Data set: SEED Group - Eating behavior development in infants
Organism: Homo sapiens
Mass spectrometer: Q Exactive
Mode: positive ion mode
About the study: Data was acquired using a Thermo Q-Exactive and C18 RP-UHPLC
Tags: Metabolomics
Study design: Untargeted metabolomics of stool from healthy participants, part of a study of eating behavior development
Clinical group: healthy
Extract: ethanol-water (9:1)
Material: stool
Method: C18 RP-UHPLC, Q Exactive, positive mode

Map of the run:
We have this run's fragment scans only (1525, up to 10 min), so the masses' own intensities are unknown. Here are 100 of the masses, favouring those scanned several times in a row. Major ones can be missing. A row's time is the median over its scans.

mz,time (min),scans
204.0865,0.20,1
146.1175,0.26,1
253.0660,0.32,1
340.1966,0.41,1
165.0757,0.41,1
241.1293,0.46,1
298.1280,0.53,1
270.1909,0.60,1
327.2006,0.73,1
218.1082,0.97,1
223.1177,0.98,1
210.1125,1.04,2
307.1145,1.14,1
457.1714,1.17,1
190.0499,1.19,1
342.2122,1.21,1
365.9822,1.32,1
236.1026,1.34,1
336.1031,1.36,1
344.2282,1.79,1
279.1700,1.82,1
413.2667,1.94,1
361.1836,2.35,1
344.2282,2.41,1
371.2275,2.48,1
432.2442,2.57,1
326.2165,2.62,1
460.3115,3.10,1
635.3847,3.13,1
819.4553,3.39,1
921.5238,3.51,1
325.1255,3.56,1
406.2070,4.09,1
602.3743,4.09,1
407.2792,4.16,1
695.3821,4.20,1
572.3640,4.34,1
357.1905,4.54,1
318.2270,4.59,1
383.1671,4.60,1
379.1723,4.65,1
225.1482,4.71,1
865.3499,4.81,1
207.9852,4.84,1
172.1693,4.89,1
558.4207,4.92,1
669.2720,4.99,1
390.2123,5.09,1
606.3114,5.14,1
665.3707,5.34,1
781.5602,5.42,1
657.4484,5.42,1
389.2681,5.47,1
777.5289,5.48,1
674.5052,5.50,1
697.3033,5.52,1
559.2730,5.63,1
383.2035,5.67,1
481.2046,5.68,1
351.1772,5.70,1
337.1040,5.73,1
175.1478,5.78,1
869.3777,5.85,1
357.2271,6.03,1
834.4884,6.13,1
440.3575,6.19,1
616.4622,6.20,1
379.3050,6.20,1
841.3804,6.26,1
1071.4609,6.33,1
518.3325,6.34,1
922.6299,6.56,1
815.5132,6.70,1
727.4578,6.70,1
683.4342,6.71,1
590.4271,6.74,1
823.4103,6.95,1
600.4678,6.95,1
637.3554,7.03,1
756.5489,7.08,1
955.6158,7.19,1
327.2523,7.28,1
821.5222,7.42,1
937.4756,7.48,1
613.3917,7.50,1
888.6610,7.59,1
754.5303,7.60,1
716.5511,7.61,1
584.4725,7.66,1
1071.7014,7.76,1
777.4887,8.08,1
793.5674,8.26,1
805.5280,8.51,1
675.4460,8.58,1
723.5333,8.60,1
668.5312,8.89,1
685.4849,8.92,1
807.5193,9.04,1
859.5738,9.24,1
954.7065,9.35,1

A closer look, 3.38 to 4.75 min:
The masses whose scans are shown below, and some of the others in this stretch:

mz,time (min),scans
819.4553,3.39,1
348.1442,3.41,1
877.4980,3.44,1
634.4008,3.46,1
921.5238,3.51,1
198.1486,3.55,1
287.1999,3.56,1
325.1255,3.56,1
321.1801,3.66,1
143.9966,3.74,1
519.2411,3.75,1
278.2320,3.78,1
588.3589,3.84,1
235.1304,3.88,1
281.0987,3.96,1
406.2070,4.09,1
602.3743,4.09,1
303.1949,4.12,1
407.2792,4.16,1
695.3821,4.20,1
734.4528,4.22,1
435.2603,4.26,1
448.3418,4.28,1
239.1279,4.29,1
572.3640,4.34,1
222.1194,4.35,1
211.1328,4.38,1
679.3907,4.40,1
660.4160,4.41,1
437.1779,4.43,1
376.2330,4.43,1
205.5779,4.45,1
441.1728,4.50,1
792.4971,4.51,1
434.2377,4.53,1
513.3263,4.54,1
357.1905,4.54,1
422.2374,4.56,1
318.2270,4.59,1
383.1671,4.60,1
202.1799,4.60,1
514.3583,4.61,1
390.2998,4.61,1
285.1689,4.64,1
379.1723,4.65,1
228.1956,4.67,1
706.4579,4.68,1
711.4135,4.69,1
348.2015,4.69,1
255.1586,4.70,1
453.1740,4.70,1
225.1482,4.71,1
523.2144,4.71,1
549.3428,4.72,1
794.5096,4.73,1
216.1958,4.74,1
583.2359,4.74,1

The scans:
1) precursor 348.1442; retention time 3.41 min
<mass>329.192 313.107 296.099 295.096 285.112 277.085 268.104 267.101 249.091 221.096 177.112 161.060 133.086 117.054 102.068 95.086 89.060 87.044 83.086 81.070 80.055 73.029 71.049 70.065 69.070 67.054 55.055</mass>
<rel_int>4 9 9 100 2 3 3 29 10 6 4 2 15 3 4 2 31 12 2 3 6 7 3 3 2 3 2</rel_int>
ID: C18H22NO6+; most likely C18H18O6 as [M+NH4]+. No structure assigned.
Fragment ions: 73.029 = C3H5O2+; 87.044 = C4H7O2+; 89.060 = C4H9O2+; 177.112 = C8H17O4+ loss of C10H5NO2; 221.096 = C16H13O+; 249.091 = C17H13O2+; 267.101 = C17H15O3+; 295.096 = C18H15O4+ loss of 2 H2O + NH3; 313.107 = C18H17O5+ loss of H2O + NH3

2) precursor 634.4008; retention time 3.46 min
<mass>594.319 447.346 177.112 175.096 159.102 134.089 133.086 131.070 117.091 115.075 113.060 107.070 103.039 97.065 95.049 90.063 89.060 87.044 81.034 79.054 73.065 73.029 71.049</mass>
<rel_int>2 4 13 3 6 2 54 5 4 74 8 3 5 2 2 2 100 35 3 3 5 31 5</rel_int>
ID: C28H60NO14+; most likely C28H56O14 as [M+NH4]+. No structure assigned.
Ranked candidates for C28H56O14 [M+NH4]+: C=COCCOCCOCCOCCOCCOCCOCCOCCOCCOCCOCCOCCOCCO (in silico) 9%; OCCOCCOCCOCCOCCOCCOCC=CCOCCOCCOCCOCCOCCOCCO (in silico) 4%; CCCC(=O)OCCOCCOCCOCCOCCOCCOCCOCCOCCOCCOCCOCCO 4%; none of these 83%
Fragment ions: 71.049 = C4H7O+; 73.029 = C3H5O2+; 73.065 = C4H9O+; 87.044 = C4H7O2+; 89.060 = C4H9O2+; 103.039 = C4H7O3+; 113.060 = C6H9O2+; 115.075 = C6H11O2+; 131.070 = C6H11O3+; 159.102 = C8H15O3+; 177.112 = C8H17O4+

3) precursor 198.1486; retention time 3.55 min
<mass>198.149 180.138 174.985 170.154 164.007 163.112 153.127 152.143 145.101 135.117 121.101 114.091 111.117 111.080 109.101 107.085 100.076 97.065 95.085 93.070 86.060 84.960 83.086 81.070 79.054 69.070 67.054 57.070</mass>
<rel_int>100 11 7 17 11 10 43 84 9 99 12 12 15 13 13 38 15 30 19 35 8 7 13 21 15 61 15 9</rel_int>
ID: The ion is C11H20NO2+.
Fragment ions: 57.070 = C4H9+ loss of C7H11NO2; 67.054 = C5H7+ loss of C6H13NO2; 69.070 = C5H9+ loss of C6H11NO2; 79.054 = C6H7+ loss of C5H13NO2; 81.070 = C6H9+ loss of C5H11NO2; 83.086 = C6H11+ loss of C5H9NO2; 86.060 = C4H8NO+ loss of C7H12O; 93.070 = C7H9+ loss of C4H11NO2; 95.085 = C7H11+ loss of C4H9NO2; 97.065 = C6H9O+ loss of C5H11NO; 100.076 = C5H10NO+ loss of C6H10O; 107.085 = C8H11+ loss of C3H9NO2; 109.101 = C8H13+ loss of C3H7NO2; 111.080 = C7H11O+ loss of C4H9NO; 111.117 = C8H15+ loss of C3H5NO2; 114.091 = C6H12NO+ loss of C5H8O; 121.101 = C9H13+ loss of C2H7NO2; 135.117 = C10H15+ loss of CH5NO2; 145.101 = C11H13+ loss of 2 H2O + NH3; 152.143 = C10H18N+ loss of CH2O2; 153.127 = C10H17O+ loss of CH3NO; 163.112 = C11H15O+ loss of H2O + NH3; 170.154 = C10H20NO+ loss of CO; 180.138 = C11H18NO+ loss of H2O; 198.149 = C11H20NO2+ (precursor)

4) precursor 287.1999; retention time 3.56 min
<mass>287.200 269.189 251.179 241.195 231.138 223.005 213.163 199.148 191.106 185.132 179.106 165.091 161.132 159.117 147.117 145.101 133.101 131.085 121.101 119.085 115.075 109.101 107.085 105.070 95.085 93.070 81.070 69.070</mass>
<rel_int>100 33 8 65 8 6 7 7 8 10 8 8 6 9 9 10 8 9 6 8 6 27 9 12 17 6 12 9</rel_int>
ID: The ion is C19H27O2+.
Fragment ions: 69.070 = C5H9+; 81.070 = C6H9+; 93.070 = C7H9+ loss of C12H18O2; 95.085 = C7H11+ loss of C12H16O2; 105.070 = C8H9+ loss of C11H18O2; 107.085 = C8H11+ loss of C11H16O2; 109.101 = C8H13+ loss of C11H14O2; 115.075 = C6H11O2+ loss of C13H16; 119.085 = C9H11+ loss of C10H16O2; 121.101 = C9H13+ loss of C10H14O2; 131.085 = C10H11+ loss of C9H16O2; 145.101 = C11H13+ loss of C8H14O2; 147.117 = C11H15+ loss of C8H12O2; 159.117 = C12H15+ loss of C7H12O2; 161.132 = C12H17+ loss of C7H10O2; 165.091 = C10H13O2+ loss of C9H14; 179.106 = C11H15O2+ loss of C8H12; 185.132 = C14H17+ loss of C5H10O2; 191.106 = C12H15O2+ loss of C7H12; 199.148 = C15H19+ loss of C4H8O2; 213.163 = C16H21+ loss of C3H6O2; 231.138 = C15H19O2+ loss of C4H8; 241.195 = C18H25+ loss of CH2O2; 251.179 = C19H23+ loss of 2 H2O; 269.189 = C19H25O+ loss of H2O; 287.200 = C19H27O2+ (precursor)

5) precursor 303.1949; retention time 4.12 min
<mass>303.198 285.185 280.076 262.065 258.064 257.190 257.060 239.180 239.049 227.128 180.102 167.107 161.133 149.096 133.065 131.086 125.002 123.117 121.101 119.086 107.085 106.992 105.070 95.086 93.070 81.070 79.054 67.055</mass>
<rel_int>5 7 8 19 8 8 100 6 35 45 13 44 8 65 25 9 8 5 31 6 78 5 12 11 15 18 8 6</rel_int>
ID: The ion is C19H27O3+.
Fragment ions: 67.055 = C5H7+; 79.054 = C6H7+; 81.070 = C6H9+; 93.070 = C7H9+; 95.086 = C7H11+; 105.070 = C8H9+ loss of C11H18O3; 107.085 = C8H11+ loss of C11H16O3; 119.086 = C9H11+ loss of C10H16O3; 121.101 = C9H13+ loss of C10H14O3; 123.117 = C9H15+ loss of C10H12O3; 131.086 = C10H11+ loss of C9H16O3; 133.065 = C9H9O+ loss of C10H18O2; 149.096 = C10H13O+ loss of C9H14O2; 161.133 = C12H17+ loss of C7H10O3; 167.107 = C10H15O2+ loss of C9H12O; 239.180 = C18H23+ loss of CH2O2 + H2O; 257.190 = C18H25O+ loss of CH2O2; 285.185 = C19H25O2+ loss of H2O; 303.198 = C19H27O3+ (precursor)

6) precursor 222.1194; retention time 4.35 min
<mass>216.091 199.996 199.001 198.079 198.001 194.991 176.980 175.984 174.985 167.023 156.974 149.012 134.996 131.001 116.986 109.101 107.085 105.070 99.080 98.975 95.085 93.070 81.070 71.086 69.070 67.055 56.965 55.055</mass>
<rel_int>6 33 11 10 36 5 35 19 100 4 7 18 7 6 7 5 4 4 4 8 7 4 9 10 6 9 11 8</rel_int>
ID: Fragments with one fitting formula: 95.085 C7H11+.

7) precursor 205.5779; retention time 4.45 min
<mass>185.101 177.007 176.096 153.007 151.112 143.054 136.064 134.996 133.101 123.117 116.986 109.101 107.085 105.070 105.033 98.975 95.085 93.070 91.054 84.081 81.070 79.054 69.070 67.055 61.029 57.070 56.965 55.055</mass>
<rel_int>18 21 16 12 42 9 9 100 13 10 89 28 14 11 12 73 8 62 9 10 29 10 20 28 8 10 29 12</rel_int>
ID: No annotation.

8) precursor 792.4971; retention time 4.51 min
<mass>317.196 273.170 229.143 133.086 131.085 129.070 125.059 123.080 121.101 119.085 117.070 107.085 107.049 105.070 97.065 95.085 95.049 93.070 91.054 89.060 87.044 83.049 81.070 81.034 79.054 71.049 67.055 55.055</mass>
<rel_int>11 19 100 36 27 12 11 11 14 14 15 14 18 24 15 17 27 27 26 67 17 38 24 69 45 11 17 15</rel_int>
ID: C36H74NO17+; most likely C36H70O17 as [M+NH4]+. No structure assigned.
Ranked candidates for C36H70O17 [M+NH4]+: O=C(O)CCCCCCCCC(=O)OCCOCCOCCOCCOCCOCCOCCOCCOCCOCCOCCOCCOCCO (in silico) 10%; none of these 90%
Fragment ions: 55.055 = C4H7+; 67.055 = C5H7+; 71.049 = C4H7O+; 79.054 = C6H7+; 81.034 = C5H5O+; 81.070 = C6H9+; 83.049 = C5H7O+; 87.044 = C4H7O2+; 89.060 = C4H9O2+; 91.054 = C7H7+; 93.070 = C7H9+; 95.049 = C6H7O+; 95.085 = C7H11+; 97.065 = C6H9O+; 105.070 = C8H9+; 107.049 = C7H7O+; 107.085 = C8H11+; 117.070 = C9H9+; 119.085 = C9H11+; 121.101 = C9H13+; 123.080 = C8H11O+; 125.059 = C7H9O2+; 129.070 = C10H9+; 131.085 = C10H11+; 229.143 = C12H21O4+; 273.170 = C14H25O5+; 317.196 = C16H29O6+

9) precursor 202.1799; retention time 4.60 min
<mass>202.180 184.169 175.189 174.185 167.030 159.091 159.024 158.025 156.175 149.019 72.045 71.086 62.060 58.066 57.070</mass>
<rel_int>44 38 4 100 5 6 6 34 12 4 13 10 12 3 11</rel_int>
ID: C11H24NO2+; most likely C11H23NO2 as [M+H]+. No structure assigned.
Ranked candidates for C11H23NO2 [M+H]+: CCCCCCCCN(C=O)CCO (in silico) 19%; none of these 81%
Fragment ions: 57.070 = C4H9+ loss of C7H15NO2; 62.060 = C2H8NO+ loss of C9H16O; 71.086 = C5H11+ loss of C6H13NO2; 72.045 = C3H6NO+ loss of C8H18O; 156.175 = C10H22N+ loss of CH2O2; 174.185 = C10H24NO+ loss of CO; 184.169 = C11H22NO+ loss of H2O; 202.180 = C11H24NO2+ (precursor)

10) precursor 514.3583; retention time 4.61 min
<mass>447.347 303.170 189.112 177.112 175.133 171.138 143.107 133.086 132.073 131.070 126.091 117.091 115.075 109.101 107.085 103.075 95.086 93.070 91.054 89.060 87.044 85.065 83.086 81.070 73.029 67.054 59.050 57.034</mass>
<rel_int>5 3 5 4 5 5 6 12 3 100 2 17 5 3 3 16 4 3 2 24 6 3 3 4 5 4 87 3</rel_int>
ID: C24H52NO10+; most likely C24H48O10 as [M+NH4]+. No structure assigned.
Ranked candidates for C24H48O10 [M+NH4]+: CC(O)COC(C)COC(C)COC(C)C(=O)OC(C)COC(C)COC(C)COC(C)CO 6%; CC(O)COC(C)COC(C)COC(C)COC(C)COC(C)COC(C)COC(C)C(=O)O (in silico) 5%; CC(O)COC(C)COC(C)COC(C)COC(C)COC(C)COC(C)COCCC(=O)O 4%; none of these 85%
Fragment ions: 59.050 = C3H7O+; 67.054 = C5H7+; 73.029 = C3H5O2+; 81.070 = C6H9+; 87.044 = C4H7O2+; 89.060 = C4H9O2+; 103.075 = C5H11O2+; 115.075 = C6H11O2+; 117.091 = C6H13O2+; 131.070 = C6H11O3+; 143.107 = C8H15O2+; 171.138 = C10H19O2+; 175.133 = C9H19O3+; 189.112 = C9H17O4+

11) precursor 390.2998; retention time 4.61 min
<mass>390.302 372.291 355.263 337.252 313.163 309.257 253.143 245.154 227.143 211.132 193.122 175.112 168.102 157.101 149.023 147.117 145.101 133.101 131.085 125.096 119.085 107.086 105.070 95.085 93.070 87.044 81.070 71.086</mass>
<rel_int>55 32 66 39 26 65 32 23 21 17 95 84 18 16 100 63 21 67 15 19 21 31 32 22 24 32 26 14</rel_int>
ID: The ion is C24H40NO3+.
Fragment ions: 71.086 = C5H11+; 81.070 = C6H9+; 87.044 = C4H7O2+; 93.070 = C7H9+; 95.085 = C7H11+; 105.070 = C8H9+; 107.086 = C8H11+; 119.085 = C9H11+; 125.096 = C8H13O+; 131.085 = C10H11+; 145.101 = C11H13+; 147.117 = C11H15+; 149.023 = C8H5O3+; 157.101 = C12H13+; 168.102 = C9H14NO2+; 175.112 = C12H15O+; 193.122 = C12H17O2+ loss of C12H23NO; 211.132 = C12H19O3+ loss of C12H21N; 245.154 = C16H21O2+ loss of C8H19NO; 309.257 = C23H33+; 337.252 = C24H33O+ loss of 2 H2O + NH3; 355.263 = C24H35O2+ loss of H2O + NH3; 372.291 = C24H38NO2+ loss of H2O; 390.302 = C24H40NO3+ (precursor)

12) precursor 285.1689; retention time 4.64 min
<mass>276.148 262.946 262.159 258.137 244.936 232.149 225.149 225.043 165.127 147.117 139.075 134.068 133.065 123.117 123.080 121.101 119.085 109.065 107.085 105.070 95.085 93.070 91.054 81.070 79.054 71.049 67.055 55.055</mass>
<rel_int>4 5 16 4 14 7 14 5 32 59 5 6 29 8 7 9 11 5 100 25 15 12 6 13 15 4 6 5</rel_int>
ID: C15H25O5+; most likely C15H24O5 as [M+H]+. No structure assigned.
Fragment ions: 55.055 = C4H7+; 67.055 = C5H7+; 79.054 = C6H7+; 81.070 = C6H9+; 91.054 = C7H7+ loss of C8H18O5; 93.070 = C7H9+ loss of C8H16O5; 95.085 = C7H11+ loss of C8H14O5; 105.070 = C8H9+ loss of C7H16O5; 107.085 = C8H11+ loss of C7H14O5; 109.065 = C7H9O+ loss of C8H16O4; 119.085 = C9H11+ loss of C6H14O5; 121.101 = C9H13+ loss of C6H12O5; 123.080 = C8H11O+ loss of C7H14O4; 123.117 = C9H15+ loss of C6H10O5; 133.065 = C9H9O+; 139.075 = C8H11O2+ loss of C7H14O3; 147.117 = C11H15+ loss of C4H10O5; 165.127 = C11H17O+ loss of C4H8O4; 225.149 = C13H21O3+ loss of C2H4O2

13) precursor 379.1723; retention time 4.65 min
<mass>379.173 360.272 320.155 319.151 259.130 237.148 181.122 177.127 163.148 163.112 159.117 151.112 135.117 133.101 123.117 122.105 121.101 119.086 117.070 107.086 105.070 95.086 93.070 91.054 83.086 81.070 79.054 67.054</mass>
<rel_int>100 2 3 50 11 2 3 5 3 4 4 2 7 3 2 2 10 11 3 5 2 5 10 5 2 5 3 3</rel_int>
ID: C18H28NaO7+; most likely C18H28O7 as [M+Na]+. No structure assigned.
Fragment ions: 67.054 = C5H7+; 79.054 = C6H7+; 81.070 = C6H9+; 91.054 = C7H7+; 93.070 = C7H9+; 95.086 = C7H11+; 105.070 = C8H9+; 107.086 = C8H11+; 117.070 = C9H9+; 119.086 = C9H11+; 121.101 = C9H13+; 123.117 = C9H15+; 135.117 = C10H15+; 151.112 = C10H15O+; 159.117 = C12H15+; 163.112 = C11H15O+; 163.148 = C12H19+; 177.127 = C12H17O+; 181.122 = C11H17O2+ loss of C7H11NaO5; 259.130 = C14H20NaO3+ loss of C4H8O4; 319.151 = C16H24NaO5+ loss of C2H4O2; 379.173 = C18H28NaO7+ (precursor)

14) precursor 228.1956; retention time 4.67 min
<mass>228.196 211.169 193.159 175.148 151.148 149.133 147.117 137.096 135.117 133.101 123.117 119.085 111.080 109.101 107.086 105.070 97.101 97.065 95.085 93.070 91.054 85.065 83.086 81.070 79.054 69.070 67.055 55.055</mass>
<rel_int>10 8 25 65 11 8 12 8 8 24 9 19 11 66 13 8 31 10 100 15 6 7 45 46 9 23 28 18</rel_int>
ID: The ion is C13H26NO2+.
Fragment ions: 55.055 = C4H7+ loss of C9H19NO2; 67.055 = C5H7+ loss of C8H19NO2; 69.070 = C5H9+ loss of C8H17NO2; 79.054 = C6H7+; 81.070 = C6H9+ loss of C7H17NO2; 83.086 = C6H11+ loss of C7H15NO2; 85.065 = C5H9O+ loss of C8H17NO; 91.054 = C7H7+; 93.070 = C7H9+; 95.085 = C7H11+ loss of C6H15NO2; 97.065 = C6H9O+ loss of C7H17NO; 97.101 = C7H13+ loss of C6H13NO2; 105.070 = C8H9+; 107.086 = C8H11+; 109.101 = C8H13+ loss of C5H13NO2; 111.080 = C7H11O+ loss of C6H15NO; 119.085 = C9H11+; 123.117 = C9H15+ loss of C4H11NO2; 135.117 = C10H15+; 147.117 = C11H15+; 149.133 = C11H17+; 151.148 = C11H19+ loss of C2H7NO2; 175.148 = C13H19+ loss of 2 H2O + NH3; 193.159 = C13H21O+ loss of H2O + NH3; 211.169 = C13H23O2+ loss of NH3; 228.196 = C13H26NO2+ (precursor)

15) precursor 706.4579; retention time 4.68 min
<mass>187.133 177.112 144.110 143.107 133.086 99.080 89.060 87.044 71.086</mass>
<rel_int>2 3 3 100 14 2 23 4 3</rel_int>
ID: C32H68NO15+; most likely C32H64O15 as [M+NH4]+. No structure assigned.
Ranked candidates for C32H64O15 [M+NH4]+: CCCCCC(=O)OCCOCCOCCOCCOCCOCCOCCOCCOCCOCCOCCOCCOCCO (in silico) 18%; none of these 82%
Fragment ions: 89.060 = C4H9O2+; 143.107 = C8H15O2+

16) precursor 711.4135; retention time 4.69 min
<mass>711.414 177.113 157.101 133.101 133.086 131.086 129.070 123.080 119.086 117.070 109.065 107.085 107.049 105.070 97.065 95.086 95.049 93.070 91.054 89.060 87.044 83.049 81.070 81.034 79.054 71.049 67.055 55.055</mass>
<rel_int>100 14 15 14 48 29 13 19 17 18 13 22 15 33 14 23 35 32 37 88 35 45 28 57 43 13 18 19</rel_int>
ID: Comes out with scan 15, and together they fit one molecule, C32H64O15, as [M+NH4]+ there and [M+Na]+ here. So this ion is probably C32H64NaO15+.
Fragment ions: 55.055 = C4H7+; 67.055 = C5H7+; 71.049 = C4H7O+; 79.054 = C6H7+; 81.034 = C5H5O+; 81.070 = C6H9+; 83.049 = C5H7O+; 87.044 = C4H7O2+; 89.060 = C4H9O2+; 91.054 = C7H7+; 93.070 = C7H9+; 95.049 = C6H7O+; 95.086 = C7H11+; 97.065 = C6H9O+; 105.070 = C8H9+; 107.049 = C7H7O+; 107.085 = C8H11+; 109.065 = C7H9O+; 117.070 = C9H9+; 119.086 = C9H11+; 123.080 = C8H11O+; 129.070 = C10H9+; 131.086 = C10H11+; 157.101 = C12H13+; 177.113 = C8H17O4+; 711.414 = C32H64NaO15+ (precursor)

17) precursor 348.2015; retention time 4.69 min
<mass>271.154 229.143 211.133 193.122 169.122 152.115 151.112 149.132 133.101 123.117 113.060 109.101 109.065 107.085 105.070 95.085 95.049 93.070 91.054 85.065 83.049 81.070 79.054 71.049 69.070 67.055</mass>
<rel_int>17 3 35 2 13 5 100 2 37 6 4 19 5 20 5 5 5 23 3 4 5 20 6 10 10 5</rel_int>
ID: C16H30NO7+; most likely C16H26O7 as [M+NH4]+. No structure assigned.
Fragment ions: 67.055 = C5H7+; 69.070 = C5H9+; 71.049 = C4H7O+; 79.054 = C6H7+; 81.070 = C6H9+; 83.049 = C5H7O+; 93.070 = C7H9+; 95.049 = C6H7O+; 95.085 = C7H11+; 105.070 = C8H9+; 107.085 = C8H11+; 109.065 = C7H9O+; 109.101 = C8H13+; 123.117 = C9H15+; 151.112 = C10H15O+ loss of C6H15NO6; 169.122 = C10H17O2+ loss of C6H13NO5; 211.133 = C12H19O3+ loss of C4H11NO4; 271.154 = C14H23O5+ loss of C2H7NO2

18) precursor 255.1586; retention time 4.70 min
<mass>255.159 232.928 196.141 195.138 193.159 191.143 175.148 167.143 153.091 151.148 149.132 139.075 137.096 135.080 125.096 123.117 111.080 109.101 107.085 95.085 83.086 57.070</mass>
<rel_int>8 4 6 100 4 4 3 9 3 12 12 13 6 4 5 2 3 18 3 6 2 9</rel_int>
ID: The ion is C14H23O4+.
Fragment ions: 57.070 = C4H9+ loss of C10H14O4; 95.085 = C7H11+ loss of C7H12O4; 109.101 = C8H13+ loss of C6H10O4; 125.096 = C8H13O+ loss of C6H10O3; 135.080 = C9H11O+ loss of C5H12O3; 137.096 = C9H13O+ loss of C5H10O3; 139.075 = C8H11O2+ loss of C6H12O2; 149.132 = C11H17+ loss of C3H6O4; 151.148 = C11H19+ loss of C3H4O4; 167.143 = C11H19O+ loss of C3H4O3; 195.138 = C12H19O2+ loss of C2H4O2; 255.159 = C14H23O4+ (precursor)

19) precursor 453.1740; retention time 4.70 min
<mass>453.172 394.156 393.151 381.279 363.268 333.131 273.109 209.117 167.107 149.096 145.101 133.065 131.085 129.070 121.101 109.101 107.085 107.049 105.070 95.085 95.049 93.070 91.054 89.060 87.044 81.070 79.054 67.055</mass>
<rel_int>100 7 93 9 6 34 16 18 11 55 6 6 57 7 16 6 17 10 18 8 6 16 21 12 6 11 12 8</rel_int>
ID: C20H30NaO10+; most likely C20H30O10 as [M+Na]+. No structure assigned. Likely class: Carboxylic acids and derivatives.
Ranked candidates for C20H30O10 [M+Na]+: CC(=O)OC(C)CC(CC(CC1CC(OC(C)=O)CC(=O)O1)OC(C)=O)OC(C)=O 24%; CC(=O)OCC1C(COC(C)=O)C(COC(C)=O)C(COC(C)=O)C1COC(C)=O 8%; none of these 68%
Fragment ions: 67.055 = C5H7+; 79.054 = C6H7+; 81.070 = C6H9+; 87.044 = C4H7O2+; 89.060 = C4H9O2+; 91.054 = C7H7+; 93.070 = C7H9+; 95.049 = C6H7O+; 95.085 = C7H11+; 105.070 = C8H9+; 107.049 = C7H7O+; 107.085 = C8H11+; 109.101 = C8H13+; 121.101 = C9H13+; 129.070 = C10H9+; 131.085 = C10H11+; 133.065 = C9H9O+; 145.101 = C11H13+; 149.096 = C10H13O+; 167.107 = C10H15O2+; 209.117 = C12H17O3+; 273.109 = C14H18NaO4+ loss of C6H12O6; 333.131 = C16H22NaO6+ loss of C4H8O4; 393.151 = C18H26NaO8+ loss of C2H4O2; 453.172 = C20H30NaO10+ (precursor)

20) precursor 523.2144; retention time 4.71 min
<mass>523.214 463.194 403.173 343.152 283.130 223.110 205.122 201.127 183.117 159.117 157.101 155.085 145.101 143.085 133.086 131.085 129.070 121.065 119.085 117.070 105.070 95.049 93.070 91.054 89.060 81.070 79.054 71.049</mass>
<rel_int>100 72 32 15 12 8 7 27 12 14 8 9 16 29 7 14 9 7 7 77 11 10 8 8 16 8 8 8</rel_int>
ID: C24H36NaO11+; most likely C24H36O11 as [M+Na]+. No structure assigned.
Fragment ions: 71.049 = C4H7O+; 79.054 = C6H7+; 81.070 = C6H9+; 89.060 = C4H9O2+; 91.054 = C7H7+; 93.070 = C7H9+; 95.049 = C6H7O+; 105.070 = C8H9+; 117.070 = C9H9+; 119.085 = C9H11+; 121.065 = C8H9O+; 129.070 = C10H9+; 131.085 = C10H11+; 143.085 = C11H11+; 145.101 = C11H13+; 155.085 = C12H11+; 157.101 = C12H13+; 159.117 = C12H15+; 183.117 = C14H15+; 201.127 = C14H17O+; 205.122 = C13H17O2+; 223.110 = C14H16NaO+; 283.130 = C16H20NaO3+; 343.152 = C18H24NaO5+ loss of C6H12O6; 403.173 = C20H28NaO7+ loss of C4H8O4; 463.194 = C22H32NaO9+ loss of C2H4O2; 523.214 = C24H36NaO11+ (precursor)

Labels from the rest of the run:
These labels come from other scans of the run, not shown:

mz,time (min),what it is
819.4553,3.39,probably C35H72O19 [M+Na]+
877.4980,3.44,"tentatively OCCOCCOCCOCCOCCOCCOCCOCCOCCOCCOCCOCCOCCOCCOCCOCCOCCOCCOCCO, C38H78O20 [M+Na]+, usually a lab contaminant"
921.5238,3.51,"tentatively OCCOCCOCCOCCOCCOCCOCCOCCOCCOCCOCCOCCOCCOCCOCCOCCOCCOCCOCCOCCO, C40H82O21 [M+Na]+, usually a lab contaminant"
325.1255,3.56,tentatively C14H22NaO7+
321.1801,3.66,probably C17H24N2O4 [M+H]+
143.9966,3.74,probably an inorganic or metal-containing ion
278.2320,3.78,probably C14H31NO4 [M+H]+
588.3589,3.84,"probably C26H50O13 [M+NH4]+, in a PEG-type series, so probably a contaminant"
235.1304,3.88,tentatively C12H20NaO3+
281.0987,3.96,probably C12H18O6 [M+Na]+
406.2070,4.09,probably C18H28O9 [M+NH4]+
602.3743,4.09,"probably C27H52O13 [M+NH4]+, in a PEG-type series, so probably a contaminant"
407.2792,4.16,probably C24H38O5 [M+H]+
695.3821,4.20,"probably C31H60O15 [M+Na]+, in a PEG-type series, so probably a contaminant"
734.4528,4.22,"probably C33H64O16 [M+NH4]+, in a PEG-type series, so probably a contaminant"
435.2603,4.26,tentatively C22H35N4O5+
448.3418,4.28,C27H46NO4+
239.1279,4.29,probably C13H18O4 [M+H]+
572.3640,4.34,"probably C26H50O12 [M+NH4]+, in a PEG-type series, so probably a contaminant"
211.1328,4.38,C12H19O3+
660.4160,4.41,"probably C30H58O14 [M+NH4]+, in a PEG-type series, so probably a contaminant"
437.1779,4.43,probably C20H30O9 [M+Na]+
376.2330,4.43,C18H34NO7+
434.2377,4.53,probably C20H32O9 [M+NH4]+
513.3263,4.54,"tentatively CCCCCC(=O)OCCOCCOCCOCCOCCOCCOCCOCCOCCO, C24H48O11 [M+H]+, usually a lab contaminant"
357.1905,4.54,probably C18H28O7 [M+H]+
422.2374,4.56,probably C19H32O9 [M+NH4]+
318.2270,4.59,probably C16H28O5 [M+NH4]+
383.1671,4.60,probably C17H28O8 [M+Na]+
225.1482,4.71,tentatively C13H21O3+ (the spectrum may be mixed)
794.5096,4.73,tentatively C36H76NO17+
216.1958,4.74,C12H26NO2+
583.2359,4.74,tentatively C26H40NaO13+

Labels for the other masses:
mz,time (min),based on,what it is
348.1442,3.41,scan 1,probably C18H18O6 [M+NH4]+
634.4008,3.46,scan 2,probably C28H56O14 [M+NH4]+
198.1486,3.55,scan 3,C11H20NO2+
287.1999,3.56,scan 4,C19H27O2+
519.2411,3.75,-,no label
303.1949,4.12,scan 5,C19H27O3+
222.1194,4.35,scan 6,no label
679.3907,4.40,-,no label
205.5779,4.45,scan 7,no label
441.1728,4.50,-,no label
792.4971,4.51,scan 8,probably C36H70O17 [M+NH4]+
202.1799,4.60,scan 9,probably C11H23NO2 [M+H]+
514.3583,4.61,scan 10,probably C24H48O10 [M+NH4]+
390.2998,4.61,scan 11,C24H40NO3+
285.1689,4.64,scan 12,probably C15H24O5 [M+H]+
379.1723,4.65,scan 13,probably C18H28O7 [M+Na]+
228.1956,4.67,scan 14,C13H26NO2+
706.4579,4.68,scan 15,probably C32H64O15 [M+NH4]+
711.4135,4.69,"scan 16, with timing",probably [M+Na]+ of the molecule that gives 706.4579 (C32H64O15)
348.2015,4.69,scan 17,probably C16H26O7 [M+NH4]+
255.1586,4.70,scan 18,C14H23O4+
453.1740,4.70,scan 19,probably C20H30O10 [M+Na]+
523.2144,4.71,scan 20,probably C24H36O11 [M+Na]+
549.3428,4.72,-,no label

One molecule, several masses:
- At 4.68 min, 2 masses probably come from one molecule, C32H64O15: 706.4579 [M+NH4]+ and 711.4135 [M+Na]+.